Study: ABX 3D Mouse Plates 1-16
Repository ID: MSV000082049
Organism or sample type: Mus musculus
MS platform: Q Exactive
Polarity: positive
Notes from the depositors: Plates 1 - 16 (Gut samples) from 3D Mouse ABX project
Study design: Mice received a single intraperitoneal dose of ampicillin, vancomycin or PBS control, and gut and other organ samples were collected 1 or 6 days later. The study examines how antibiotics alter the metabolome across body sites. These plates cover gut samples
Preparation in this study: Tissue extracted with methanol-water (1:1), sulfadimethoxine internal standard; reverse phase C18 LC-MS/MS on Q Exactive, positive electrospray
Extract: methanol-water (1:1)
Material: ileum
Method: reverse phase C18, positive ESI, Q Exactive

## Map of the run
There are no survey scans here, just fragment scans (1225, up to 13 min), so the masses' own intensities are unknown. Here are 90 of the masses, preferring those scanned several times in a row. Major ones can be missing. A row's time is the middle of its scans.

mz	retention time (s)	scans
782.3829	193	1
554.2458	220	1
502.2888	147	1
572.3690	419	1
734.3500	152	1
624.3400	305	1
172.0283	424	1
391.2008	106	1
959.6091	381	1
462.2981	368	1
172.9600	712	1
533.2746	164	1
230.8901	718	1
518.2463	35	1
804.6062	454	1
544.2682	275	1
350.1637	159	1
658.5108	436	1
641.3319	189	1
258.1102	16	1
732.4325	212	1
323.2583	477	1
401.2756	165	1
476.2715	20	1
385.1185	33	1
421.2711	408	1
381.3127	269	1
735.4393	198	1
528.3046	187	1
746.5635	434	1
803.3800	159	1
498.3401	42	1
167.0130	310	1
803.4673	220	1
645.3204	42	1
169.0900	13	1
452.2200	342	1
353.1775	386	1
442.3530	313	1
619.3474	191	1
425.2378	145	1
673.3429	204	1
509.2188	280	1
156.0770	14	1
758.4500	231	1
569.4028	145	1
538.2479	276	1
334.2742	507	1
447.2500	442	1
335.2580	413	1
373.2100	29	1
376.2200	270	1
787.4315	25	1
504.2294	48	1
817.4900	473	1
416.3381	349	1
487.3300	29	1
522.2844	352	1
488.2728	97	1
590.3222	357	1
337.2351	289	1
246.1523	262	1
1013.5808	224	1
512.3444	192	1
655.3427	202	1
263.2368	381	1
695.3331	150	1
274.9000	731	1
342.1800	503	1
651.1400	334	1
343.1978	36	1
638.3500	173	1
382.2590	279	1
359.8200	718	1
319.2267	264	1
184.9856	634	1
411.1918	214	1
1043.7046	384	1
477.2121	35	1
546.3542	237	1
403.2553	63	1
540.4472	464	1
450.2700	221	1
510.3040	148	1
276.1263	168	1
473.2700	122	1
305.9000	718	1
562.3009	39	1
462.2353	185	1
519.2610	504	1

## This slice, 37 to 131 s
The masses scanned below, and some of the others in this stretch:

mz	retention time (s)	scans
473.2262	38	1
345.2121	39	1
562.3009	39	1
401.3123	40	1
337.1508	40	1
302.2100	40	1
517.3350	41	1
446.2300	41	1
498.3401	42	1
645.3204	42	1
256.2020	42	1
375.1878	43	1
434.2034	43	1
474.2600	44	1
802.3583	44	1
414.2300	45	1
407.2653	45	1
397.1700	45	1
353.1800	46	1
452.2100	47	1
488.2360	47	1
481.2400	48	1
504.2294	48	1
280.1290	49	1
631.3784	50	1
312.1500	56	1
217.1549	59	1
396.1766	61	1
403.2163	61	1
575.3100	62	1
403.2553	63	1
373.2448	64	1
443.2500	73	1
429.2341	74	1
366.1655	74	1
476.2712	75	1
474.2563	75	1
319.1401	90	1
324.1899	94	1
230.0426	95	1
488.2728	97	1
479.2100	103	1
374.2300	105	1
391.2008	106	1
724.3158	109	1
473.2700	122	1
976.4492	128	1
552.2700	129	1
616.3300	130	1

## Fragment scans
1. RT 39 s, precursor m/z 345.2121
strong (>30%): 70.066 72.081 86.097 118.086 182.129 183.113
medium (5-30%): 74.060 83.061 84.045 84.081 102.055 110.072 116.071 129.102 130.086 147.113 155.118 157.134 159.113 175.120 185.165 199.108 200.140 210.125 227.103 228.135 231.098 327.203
Ion C15H29N4O5+, likely [M+H]+ of C15H28N4O5; structure open. This scan alone may not settle the call.
Peak formulas, by exact mass:
  m/z 327.203 C15H27N4O4+
  m/z 231.098 C9H15N2O5+
  m/z 228.135 C10H18N3O3+
  m/z 227.103 C10H15N2O4+
  m/z 210.125 C10H16N3O2+
  m/z 200.140 C9H18N3O2+
  m/z 199.108 C9H15N2O3+
  m/z 185.165 C10H21N2O+
  m/z 183.113 C9H15N2O2+
  m/z 182.129 C9H16N3O+
  m/z 175.120 C6H15N4O2+
  m/z 159.113 C7H15N2O2+
  m/z 157.134 C8H17N2O+
  m/z 155.118 C8H15N2O+
  m/z 147.113 C6H15N2O2+
  m/z 130.086 C6H12NO2+
  m/z 118.086 C5H12NO2+
  m/z 116.071 C5H10NO2+
  m/z 110.072 C5H8N3+
  m/z 102.055 C4H8NO2+
  m/z 86.097 C5H12N+
  m/z 84.081 C5H10N+
  m/z 84.045 C4H6NO+
  m/z 83.061 C4H7N2+
  m/z 74.060 C3H8NO+
  m/z 72.081 C4H10N+
  m/z 70.066 C4H8N+

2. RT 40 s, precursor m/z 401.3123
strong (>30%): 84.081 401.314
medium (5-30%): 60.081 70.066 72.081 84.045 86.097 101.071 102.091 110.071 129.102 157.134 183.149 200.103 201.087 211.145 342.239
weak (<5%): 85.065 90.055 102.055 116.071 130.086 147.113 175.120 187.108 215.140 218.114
Best ion formula, uncertain: C20H41N4O4+.
Peak formulas, by exact mass:
  m/z 401.314 C20H41N4O4+ precursor
  m/z 342.239 C17H32N3O4+
  m/z 218.114 C8H16N3O4+
  m/z 211.145 C11H19N2O2+
  m/z 201.087 C8H13N2O4+
  m/z 200.103 C8H14N3O3+
  m/z 183.149 C10H19N2O+
  m/z 175.120 C6H15N4O2+
  m/z 157.134 C8H17N2O+
  m/z 110.071 C5H8N3+
  m/z 102.091 C5H12NO+
  m/z 101.071 C4H9N2O+
  m/z 86.097 C5H12N+
  m/z 85.065 C5H9O+
  m/z 84.081 C5H10N+
  m/z 84.045 C4H6NO+
  m/z 72.081 C4H10N+
  m/z 70.066 C4H8N+
  m/z 60.081 C3H10N+

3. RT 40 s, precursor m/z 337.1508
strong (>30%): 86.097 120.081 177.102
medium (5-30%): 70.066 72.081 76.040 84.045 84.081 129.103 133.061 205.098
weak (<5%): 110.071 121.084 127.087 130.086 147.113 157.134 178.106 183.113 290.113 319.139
Tentatively NCC(=O)NC(Cc1ccccc1)C(=O)NCC(=O)NCC(=O)O or a related isomer (C15H20N4O5, [M+H]+). Class: Polypeptides.
Peak formulas, by exact mass:
  m/z 205.098 C11H13N2O2+
  m/z 177.102 C10H13N2O+
  m/z 133.061 C4H9N2O3+
  m/z 130.086 C6H12NO2+
  m/z 120.081 C8H10N+
  m/z 110.071 C5H8N3+
  m/z 86.097 C5H12N+
  m/z 84.081 C5H10N+
  m/z 84.045 C4H6NO+
  m/z 76.040 C2H6NO2+
  m/z 72.081 C4H10N+
  m/z 70.066 C4H8N+

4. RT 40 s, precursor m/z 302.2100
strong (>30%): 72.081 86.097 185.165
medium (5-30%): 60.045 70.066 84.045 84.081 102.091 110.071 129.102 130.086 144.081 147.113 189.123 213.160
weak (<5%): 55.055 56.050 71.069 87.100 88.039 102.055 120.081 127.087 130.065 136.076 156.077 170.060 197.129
By mass alone: 144.081 C10H10N+, 130.086 C6H12NO2+, 110.071 C5H8N3+, 102.091 C5H12NO+, 86.097 C5H12N+, 84.081 C5H10N+, 84.045 C4H6NO+, 72.081 C4H10N+, 70.066 C4H8N+, 60.045 C2H6NO+. Often a marker: 86.097 (leucine or isoleucine immonium), 84.081 (lysine or pipecolate immonium), 70.066 (proline immonium); isomers are possible.

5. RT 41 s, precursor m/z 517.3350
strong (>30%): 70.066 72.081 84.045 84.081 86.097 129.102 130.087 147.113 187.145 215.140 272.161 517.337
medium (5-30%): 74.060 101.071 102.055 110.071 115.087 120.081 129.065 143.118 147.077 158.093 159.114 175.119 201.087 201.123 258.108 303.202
Best ion formula, uncertain: C23H45N6O7+.
Peak formulas, by exact mass:
  m/z 517.337 C23H45N6O7+ precursor
  m/z 303.202 C13H27N4O4+
  m/z 272.161 C12H22N3O4+
  m/z 215.140 C10H19N2O3+
  m/z 201.123 C9H17N2O3+
  m/z 201.087 C8H13N2O4+
  m/z 187.145 C9H19N2O2+
  m/z 175.119 C6H15N4O2+
  m/z 159.114 C7H15N2O2+
  m/z 158.093 C6H12N3O2+
  m/z 147.113 C6H15N2O2+
  m/z 147.077 C5H11N2O3+
  m/z 143.118 C7H15N2O+
  m/z 130.087 C6H12NO2+
  m/z 129.065 C5H9N2O2+
  m/z 120.081 C8H10N+
  m/z 115.087 C5H11N2O+
  m/z 110.071 C5H8N3+
  m/z 102.055 C4H8NO2+
  m/z 101.071 C4H9N2O+
  m/z 86.097 C5H12N+
  m/z 84.081 C5H10N+
  m/z 84.045 C4H6NO+
  m/z 74.060 C3H8NO+
  m/z 72.081 C4H10N+
  m/z 70.066 C4H8N+

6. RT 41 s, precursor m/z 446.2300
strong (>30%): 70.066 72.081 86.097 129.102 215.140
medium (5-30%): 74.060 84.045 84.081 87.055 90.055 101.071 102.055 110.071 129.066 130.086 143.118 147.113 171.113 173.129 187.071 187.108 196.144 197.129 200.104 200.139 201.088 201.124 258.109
By mass alone: 173.129 C8H17N2O2+, 171.113 C8H15N2O2+, 147.113 C6H15N2O2+, 143.118 C7H15N2O+, 130.086 C6H12NO2+, 129.066 C5H9N2O2+, 110.071 C5H8N3+, 102.055 C4H8NO2+, 101.071 C4H9N2O+, 90.055 C3H8NO2+, 87.055 C3H7N2O+, 86.097 C5H12N+, 84.081 C5H10N+, 84.045 C4H6NO+, 74.060 C3H8NO+, 72.081 C4H10N+, 70.066 C4H8N+. Often a marker: 86.097 (leucine or isoleucine immonium), 84.081 (lysine or pipecolate immonium), 84.045 (glutamate or glutamine fragment); isomers are possible.

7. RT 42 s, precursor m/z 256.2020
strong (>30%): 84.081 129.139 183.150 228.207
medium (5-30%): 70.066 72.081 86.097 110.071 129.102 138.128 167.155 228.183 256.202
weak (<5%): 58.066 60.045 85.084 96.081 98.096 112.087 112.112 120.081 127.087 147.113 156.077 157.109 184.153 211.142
Best ion formula, uncertain: C13H26N3O2+.
Peak formulas, by exact mass:
  m/z 256.202 C13H26N3O2+ precursor
  m/z 228.207 C12H26N3O+
  m/z 183.150 C10H19N2O+
  m/z 167.155 C10H19N2+
  m/z 138.128 C9H16N+
  m/z 129.139 C7H17N2+
  m/z 110.071 C5H8N3+
  m/z 86.097 C5H12N+
  m/z 84.081 C5H10N+
  m/z 72.081 C4H10N+
  m/z 70.066 C4H8N+
  m/z 58.066 C3H8N+

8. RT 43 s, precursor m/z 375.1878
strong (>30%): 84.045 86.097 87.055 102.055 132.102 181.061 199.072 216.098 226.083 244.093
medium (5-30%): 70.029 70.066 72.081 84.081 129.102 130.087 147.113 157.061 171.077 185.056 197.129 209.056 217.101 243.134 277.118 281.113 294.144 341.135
Tentatively Asn-Glu-Ile, CCC(C)C(NC(=O)C(CCC(=O)O)NC(=O)C(N)CC(N)=O)C(=O)O or a related isomer (C15H26N4O7, [M+H]+). Class: Polypeptides.
Possible structures for C15H26N4O7 [M+H]+ (probability):
  Asn-Glu-Ile, CCC(C)C(NC(=O)C(CCC(=O)O)NC(=O)C(N)CC(N)=O)C(=O)O, p=0.34
  Asn-Glu-Leu, CC(C)CC(NC(=O)C(CCC(=O)O)NC(=O)C(N)CC(N)=O)C(=O)O, p=0.03
  none of these, p=0.63
Peak formulas, by exact mass:
  m/z 294.144 C14H20N3O4+
  m/z 281.113 C13H17N2O5+
  m/z 277.118 C14H17N2O4+
  m/z 244.093 C9H14N3O5+
  m/z 243.134 C11H19N2O4+
  m/z 226.083 C9H12N3O4+
  m/z 216.098 C8H14N3O4+
  m/z 199.072 C8H11N2O4+
  m/z 197.129 C10H17N2O2+
  m/z 185.056 C7H9N2O4+
  m/z 181.061 C8H9N2O3+
  m/z 171.077 C7H11N2O3+
  m/z 157.061 C6H9N2O3+
  m/z 147.113 C6H15N2O2+
  m/z 132.102 C6H14NO2+
  m/z 130.087 C6H12NO2+
  m/z 102.055 C4H8NO2+
  m/z 87.055 C3H7N2O+
  m/z 86.097 C5H12N+
  m/z 84.081 C5H10N+
  m/z 84.045 C4H6NO+
  m/z 72.081 C4H10N+
  m/z 70.066 C4H8N+
  m/z 70.029 C3H4NO+

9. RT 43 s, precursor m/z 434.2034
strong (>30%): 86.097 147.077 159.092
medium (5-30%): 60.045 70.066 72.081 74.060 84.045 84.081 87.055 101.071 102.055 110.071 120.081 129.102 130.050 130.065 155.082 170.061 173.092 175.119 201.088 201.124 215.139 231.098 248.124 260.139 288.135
Likely CC(O)C(NC(=O)C(N)Cc1c[nH]c2ccccc12)C(=O)NC(CCC(N)=O)C(=O)O or a close isomer (C20H27N5O6, [M+H]+). Class: Polypeptides.
Peak formulas, by exact mass:
  m/z 288.135 C15H18N3O3+
  m/z 248.124 C9H18N3O5+
  m/z 231.098 C9H15N2O5+
  m/z 215.139 C10H19N2O3+
  m/z 201.124 C9H17N2O3+
  m/z 201.088 C8H13N2O4+
  m/z 175.119 C6H15N4O2+
  m/z 173.092 C7H13N2O3+
  m/z 170.061 C11H8NO+
  m/z 159.092 C10H11N2+
  m/z 155.082 C7H11N2O2+
  m/z 147.077 C5H11N2O3+
  m/z 130.065 C9H8N+
  m/z 130.050 C5H8NO3+
  m/z 120.081 C8H10N+
  m/z 110.071 C5H8N3+
  m/z 102.055 C4H8NO2+
  m/z 101.071 C4H9N2O+
  m/z 87.055 C3H7N2O+
  m/z 86.097 C5H12N+
  m/z 84.081 C5H10N+
  m/z 84.045 C4H6NO+
  m/z 74.060 C3H8NO+
  m/z 72.081 C4H10N+
  m/z 70.066 C4H8N+
  m/z 60.045 C2H6NO+

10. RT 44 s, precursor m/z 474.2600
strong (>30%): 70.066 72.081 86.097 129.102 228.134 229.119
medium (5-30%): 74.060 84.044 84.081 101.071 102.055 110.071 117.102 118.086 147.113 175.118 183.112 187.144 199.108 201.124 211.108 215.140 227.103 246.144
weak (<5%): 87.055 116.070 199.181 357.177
By mass alone: 147.113 C6H15N2O2+, 118.086 C5H12NO2+, 117.102 C5H13N2O+, 110.071 C5H8N3+, 102.055 C4H8NO2+, 101.071 C4H9N2O+, 86.097 C5H12N+, 84.081 C5H10N+, 84.044 C4H6NO+, 74.060 C3H8NO+, 72.081 C4H10N+, 70.066 C4H8N+. Often a marker: 86.097 (leucine or isoleucine immonium), 84.081 (lysine or pipecolate immonium), 84.044 (glutamate or glutamine fragment); isomers are possible. Candidate ion formulas, none certain: C25H36N3O6+, score 0.45.

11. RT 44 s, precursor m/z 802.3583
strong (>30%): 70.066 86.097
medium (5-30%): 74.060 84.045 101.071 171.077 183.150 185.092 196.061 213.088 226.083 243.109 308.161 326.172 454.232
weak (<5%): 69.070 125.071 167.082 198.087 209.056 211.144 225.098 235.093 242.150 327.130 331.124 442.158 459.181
Ion C32H52N9O15+, likely [M+H]+ of C32H51N9O15; structure open.
Possible structures for C32H51N9O15 [M+H]+ (probability):
  CCC(C)C(NC(=O)C1CCCN1C(=O)C(N)CC(=O)O)C(=O)NC(CCC(N)=O)C(=O)NC(CC(N)=O)C(=O)NC(C(=O)NC(CC(=O)O)C(=O)O)C(C)O (in silico), p=0.17
  none of these, p=0.83
Peak formulas, by exact mass:
  m/z 243.109 C9H15N4O4+
  m/z 196.061 C9H10NO4+
  m/z 185.092 C8H13N2O3+
  m/z 183.150 C10H19N2O+
  m/z 171.077 C7H11N2O3+
  m/z 101.071 C4H9N2O+
  m/z 86.097 C5H12N+
  m/z 84.045 C4H6NO+
  m/z 74.060 C3H8NO+
  m/z 70.066 C4H8N+

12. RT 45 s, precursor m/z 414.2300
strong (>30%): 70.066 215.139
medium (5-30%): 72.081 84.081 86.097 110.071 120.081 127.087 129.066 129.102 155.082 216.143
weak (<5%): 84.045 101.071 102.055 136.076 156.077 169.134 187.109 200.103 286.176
By mass alone: 155.082 C7H11N2O2+, 129.066 C5H9N2O2+, 127.087 C6H11N2O+, 120.081 C8H10N+, 110.071 C5H8N3+, 86.097 C5H12N+, 84.081 C5H10N+, 72.081 C4H10N+, 70.066 C4H8N+. Often a marker: 70.066 (proline immonium); isomers are possible.

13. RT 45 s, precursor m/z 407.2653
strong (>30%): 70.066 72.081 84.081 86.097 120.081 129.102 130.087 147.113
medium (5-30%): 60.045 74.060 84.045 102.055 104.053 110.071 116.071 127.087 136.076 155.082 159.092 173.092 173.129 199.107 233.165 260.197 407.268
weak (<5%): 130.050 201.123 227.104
Ion C21H35N4O4+, likely [M+H]+ of C21H34N4O4; structure open. Class: Polypeptides.
Possible structures for C21H34N4O4 [M+H]+ (probability):
  phenylalanylleucyllysine, CC(C)CC(NC(=O)C(N)Cc1ccccc1)C(=O)NC(CCCCN)C(=O)O, p=0.19
  FIK, CCC(C)C(NC(=O)C(N)Cc1ccccc1)C(=O)NC(CCCCN)C(=O)O, p=0.13
  leucylphenylalanyllysine, CC(C)CC(N)C(=O)NC(Cc1ccccc1)C(=O)NC(CCCCN)C(=O)O, p=0.03
  none of these, p=0.65
Peak formulas, by exact mass:
  m/z 407.268 C21H35N4O4+ precursor
  m/z 260.197 C12H26N3O3+
  m/z 233.165 C14H21N2O+
  m/z 227.104 C10H15N2O4+
  m/z 201.123 C9H17N2O3+
  m/z 199.107 C9H15N2O3+
  m/z 173.129 C8H17N2O2+
  m/z 173.092 C7H13N2O3+
  m/z 159.092 C10H11N2+
  m/z 155.082 C7H11N2O2+
  m/z 147.113 C6H15N2O2+
  m/z 136.076 C8H10NO+
  m/z 130.087 C6H12NO2+
  m/z 130.050 C5H8NO3+
  m/z 127.087 C6H11N2O+
  m/z 120.081 C8H10N+
  m/z 116.071 C5H10NO2+
  m/z 110.071 C5H8N3+
  m/z 102.055 C4H8NO2+
  m/z 86.097 C5H12N+
  m/z 84.081 C5H10N+
  m/z 84.045 C4H6NO+
  m/z 74.060 C3H8NO+
  m/z 72.081 C4H10N+
  m/z 70.066 C4H8N+
  m/z 60.045 C2H6NO+

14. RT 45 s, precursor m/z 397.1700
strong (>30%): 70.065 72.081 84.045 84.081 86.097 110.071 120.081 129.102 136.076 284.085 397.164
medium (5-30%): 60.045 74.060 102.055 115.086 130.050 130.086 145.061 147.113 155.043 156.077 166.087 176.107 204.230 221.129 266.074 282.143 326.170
Appears at about the same time as scan 8, and the two masses fit one molecule, C15H26N4O7, as [M+H]+ there and [M+Na]+ here. From this scan alone: By mass alone: 156.077 C6H10N3O2+, 147.113 C6H15N2O2+, 145.061 C5H9N2O3+, 136.076 C8H10NO+, 130.086 C6H12NO2+, 130.050 C5H8NO3+, 120.081 C8H10N+, 115.086 C5H11N2O+, 110.071 C5H8N3+, 102.055 C4H8NO2+, 86.097 C5H12N+, 84.081 C5H10N+, 84.045 C4H6NO+, 74.060 C3H8NO+, 72.081 C4H10N+, 70.065 C4H8N+, 60.045 C2H6NO+. Often a marker: 136.076 (tyrosine immonium), 120.081 (phenylalanine immonium), 110.071 (histidine immonium); isomers are possible. Candidate ion formulas, none certain: C21H25N4O2S+, score 0.12.

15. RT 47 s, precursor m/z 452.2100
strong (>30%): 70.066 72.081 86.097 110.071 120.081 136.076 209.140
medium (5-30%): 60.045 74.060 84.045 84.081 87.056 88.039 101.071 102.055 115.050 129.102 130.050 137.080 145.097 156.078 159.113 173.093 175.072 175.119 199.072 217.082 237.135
By mass alone: 173.093 C7H13N2O3+, 145.097 C6H13N2O2+, 136.076 C8H10NO+, 130.050 C5H8NO3+, 120.081 C8H10N+, 115.050 C4H7N2O2+, 110.071 C5H8N3+, 102.055 C4H8NO2+, 101.071 C4H9N2O+, 88.039 C3H6NO2+, 87.056 C3H7N2O+, 86.097 C5H12N+, 84.081 C5H10N+, 84.045 C4H6NO+, 74.060 C3H8NO+, 72.081 C4H10N+, 70.066 C4H8N+, 60.045 C2H6NO+. Often a marker: 136.076 (tyrosine immonium), 120.081 (phenylalanine immonium), 110.071 (histidine immonium); isomers are possible.

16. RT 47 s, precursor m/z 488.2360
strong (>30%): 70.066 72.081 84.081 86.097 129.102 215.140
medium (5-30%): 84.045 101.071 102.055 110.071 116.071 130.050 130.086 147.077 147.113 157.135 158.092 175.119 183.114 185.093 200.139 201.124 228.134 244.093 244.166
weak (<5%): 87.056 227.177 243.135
Ion C20H34N5O9+, likely [M+H]+ of C20H33N5O9; structure open.
Peak formulas, by exact mass:
  m/z 244.166 C11H22N3O3+
  m/z 244.093 C9H14N3O5+
  m/z 243.135 C11H19N2O4+
  m/z 228.134 C10H18N3O3+
  m/z 215.140 C10H19N2O3+
  m/z 201.124 C9H17N2O3+
  m/z 200.139 C9H18N3O2+
  m/z 185.093 C8H13N2O3+
  m/z 175.119 C6H15N4O2+
  m/z 158.092 C6H12N3O2+
  m/z 157.135 C8H17N2O+
  m/z 147.113 C6H15N2O2+
  m/z 147.077 C5H11N2O3+
  m/z 130.086 C6H12NO2+
  m/z 130.050 C5H8NO3+
  m/z 116.071 C5H10NO2+
  m/z 110.071 C5H8N3+
  m/z 102.055 C4H8NO2+
  m/z 101.071 C4H9N2O+
  m/z 87.056 C3H7N2O+
  m/z 86.097 C5H12N+
  m/z 84.081 C5H10N+
  m/z 84.045 C4H6NO+
  m/z 72.081 C4H10N+
  m/z 70.066 C4H8N+

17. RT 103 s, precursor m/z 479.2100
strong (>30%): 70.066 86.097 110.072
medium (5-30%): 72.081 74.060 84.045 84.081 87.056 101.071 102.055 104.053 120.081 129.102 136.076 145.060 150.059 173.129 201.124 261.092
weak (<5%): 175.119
By mass alone: 173.129 C8H17N2O2+, 145.060 C5H9N2O3+, 136.076 C8H10NO+, 120.081 C8H10N+, 110.072 C5H8N3+, 102.055 C4H8NO2+, 101.071 C4H9N2O+, 87.056 C3H7N2O+, 86.097 C5H12N+, 84.081 C5H10N+, 84.045 C4H6NO+, 74.060 C3H8NO+, 72.081 C4H10N+, 70.066 C4H8N+. Often a marker: 110.072 (histidine immonium), 86.097 (leucine or isoleucine immonium), 70.066 (proline immonium); isomers are possible.

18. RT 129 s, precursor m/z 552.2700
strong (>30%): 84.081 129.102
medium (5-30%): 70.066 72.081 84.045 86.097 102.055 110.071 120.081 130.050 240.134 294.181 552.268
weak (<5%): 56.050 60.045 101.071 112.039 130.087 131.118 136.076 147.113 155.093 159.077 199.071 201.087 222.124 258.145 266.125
By mass alone: 130.050 C5H8NO3+, 120.081 C8H10N+, 110.071 C5H8N3+, 102.055 C4H8NO2+, 86.097 C5H12N+, 84.081 C5H10N+, 84.045 C4H6NO+, 72.081 C4H10N+, 70.066 C4H8N+. Often a marker: 120.081 (phenylalanine immonium), 86.097 (leucine or isoleucine immonium), 84.081 (lysine or pipecolate immonium); isomers are possible. Candidate ion formulas, none certain: C30H38N3O7+, score 0.20.

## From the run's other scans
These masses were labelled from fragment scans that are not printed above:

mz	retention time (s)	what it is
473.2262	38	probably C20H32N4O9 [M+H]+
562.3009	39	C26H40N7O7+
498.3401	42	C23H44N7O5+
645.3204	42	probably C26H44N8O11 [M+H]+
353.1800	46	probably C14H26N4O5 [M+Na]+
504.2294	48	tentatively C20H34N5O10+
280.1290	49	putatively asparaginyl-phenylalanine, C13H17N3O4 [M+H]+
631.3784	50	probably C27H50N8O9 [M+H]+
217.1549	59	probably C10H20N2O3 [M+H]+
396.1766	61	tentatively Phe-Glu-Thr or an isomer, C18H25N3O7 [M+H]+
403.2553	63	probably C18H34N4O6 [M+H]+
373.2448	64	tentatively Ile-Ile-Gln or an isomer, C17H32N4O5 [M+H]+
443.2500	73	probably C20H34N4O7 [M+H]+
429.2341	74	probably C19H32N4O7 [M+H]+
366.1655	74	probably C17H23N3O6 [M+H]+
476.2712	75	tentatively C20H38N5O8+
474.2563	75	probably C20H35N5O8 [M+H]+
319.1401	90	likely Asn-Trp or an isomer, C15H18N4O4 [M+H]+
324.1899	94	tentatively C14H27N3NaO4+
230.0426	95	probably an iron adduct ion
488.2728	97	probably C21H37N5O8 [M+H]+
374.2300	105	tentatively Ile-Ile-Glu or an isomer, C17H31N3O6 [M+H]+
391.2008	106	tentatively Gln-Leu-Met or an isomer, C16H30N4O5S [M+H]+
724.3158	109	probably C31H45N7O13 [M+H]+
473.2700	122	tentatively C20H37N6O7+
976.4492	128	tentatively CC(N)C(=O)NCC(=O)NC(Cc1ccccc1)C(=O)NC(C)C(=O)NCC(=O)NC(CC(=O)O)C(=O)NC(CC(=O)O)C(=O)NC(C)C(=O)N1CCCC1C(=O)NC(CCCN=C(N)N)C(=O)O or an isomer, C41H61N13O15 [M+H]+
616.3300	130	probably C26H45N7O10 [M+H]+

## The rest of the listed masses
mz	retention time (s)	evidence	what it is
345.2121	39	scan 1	probably C15H28N4O5 [M+H]+
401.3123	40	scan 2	tentatively C20H41N4O4+
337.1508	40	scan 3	tentatively NCC(=O)NC(Cc1ccccc1)C(=O)NCC(=O)NCC(=O)O or an isomer, C15H20N4O5 [M+H]+
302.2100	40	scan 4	no label
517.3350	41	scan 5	tentatively C23H45N6O7+
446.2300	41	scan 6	no label
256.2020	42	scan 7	tentatively C13H26N3O2+
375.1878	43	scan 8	tentatively Asn-Glu-Ile or an isomer, C15H26N4O7 [M+H]+
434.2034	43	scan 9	likely CC(O)C(NC(=O)C(N)Cc1c[nH]c2ccccc12)C(=O)NC(CCC(N)=O)C(=O)O or an isomer, C20H27N5O6 [M+H]+
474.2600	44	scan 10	no label
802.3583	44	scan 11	probably C32H51N9O15 [M+H]+
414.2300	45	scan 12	no label
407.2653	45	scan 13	probably C21H34N4O4 [M+H]+
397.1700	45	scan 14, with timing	probably [M+Na]+ of the molecule that gives 375.1878 (tentatively Asn-Glu-Ile or an isomer)
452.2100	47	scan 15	no label
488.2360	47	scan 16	probably C20H33N5O9 [M+H]+
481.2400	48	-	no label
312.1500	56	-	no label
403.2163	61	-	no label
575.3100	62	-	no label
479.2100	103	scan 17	no label
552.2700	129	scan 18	no label

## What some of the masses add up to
- At 43 s, 2 masses probably come from one molecule, tentatively Asn-Glu-Ile or an isomer (C15H26N4O7): 375.1878 [M+H]+ and 397.1700 [M+Na]+.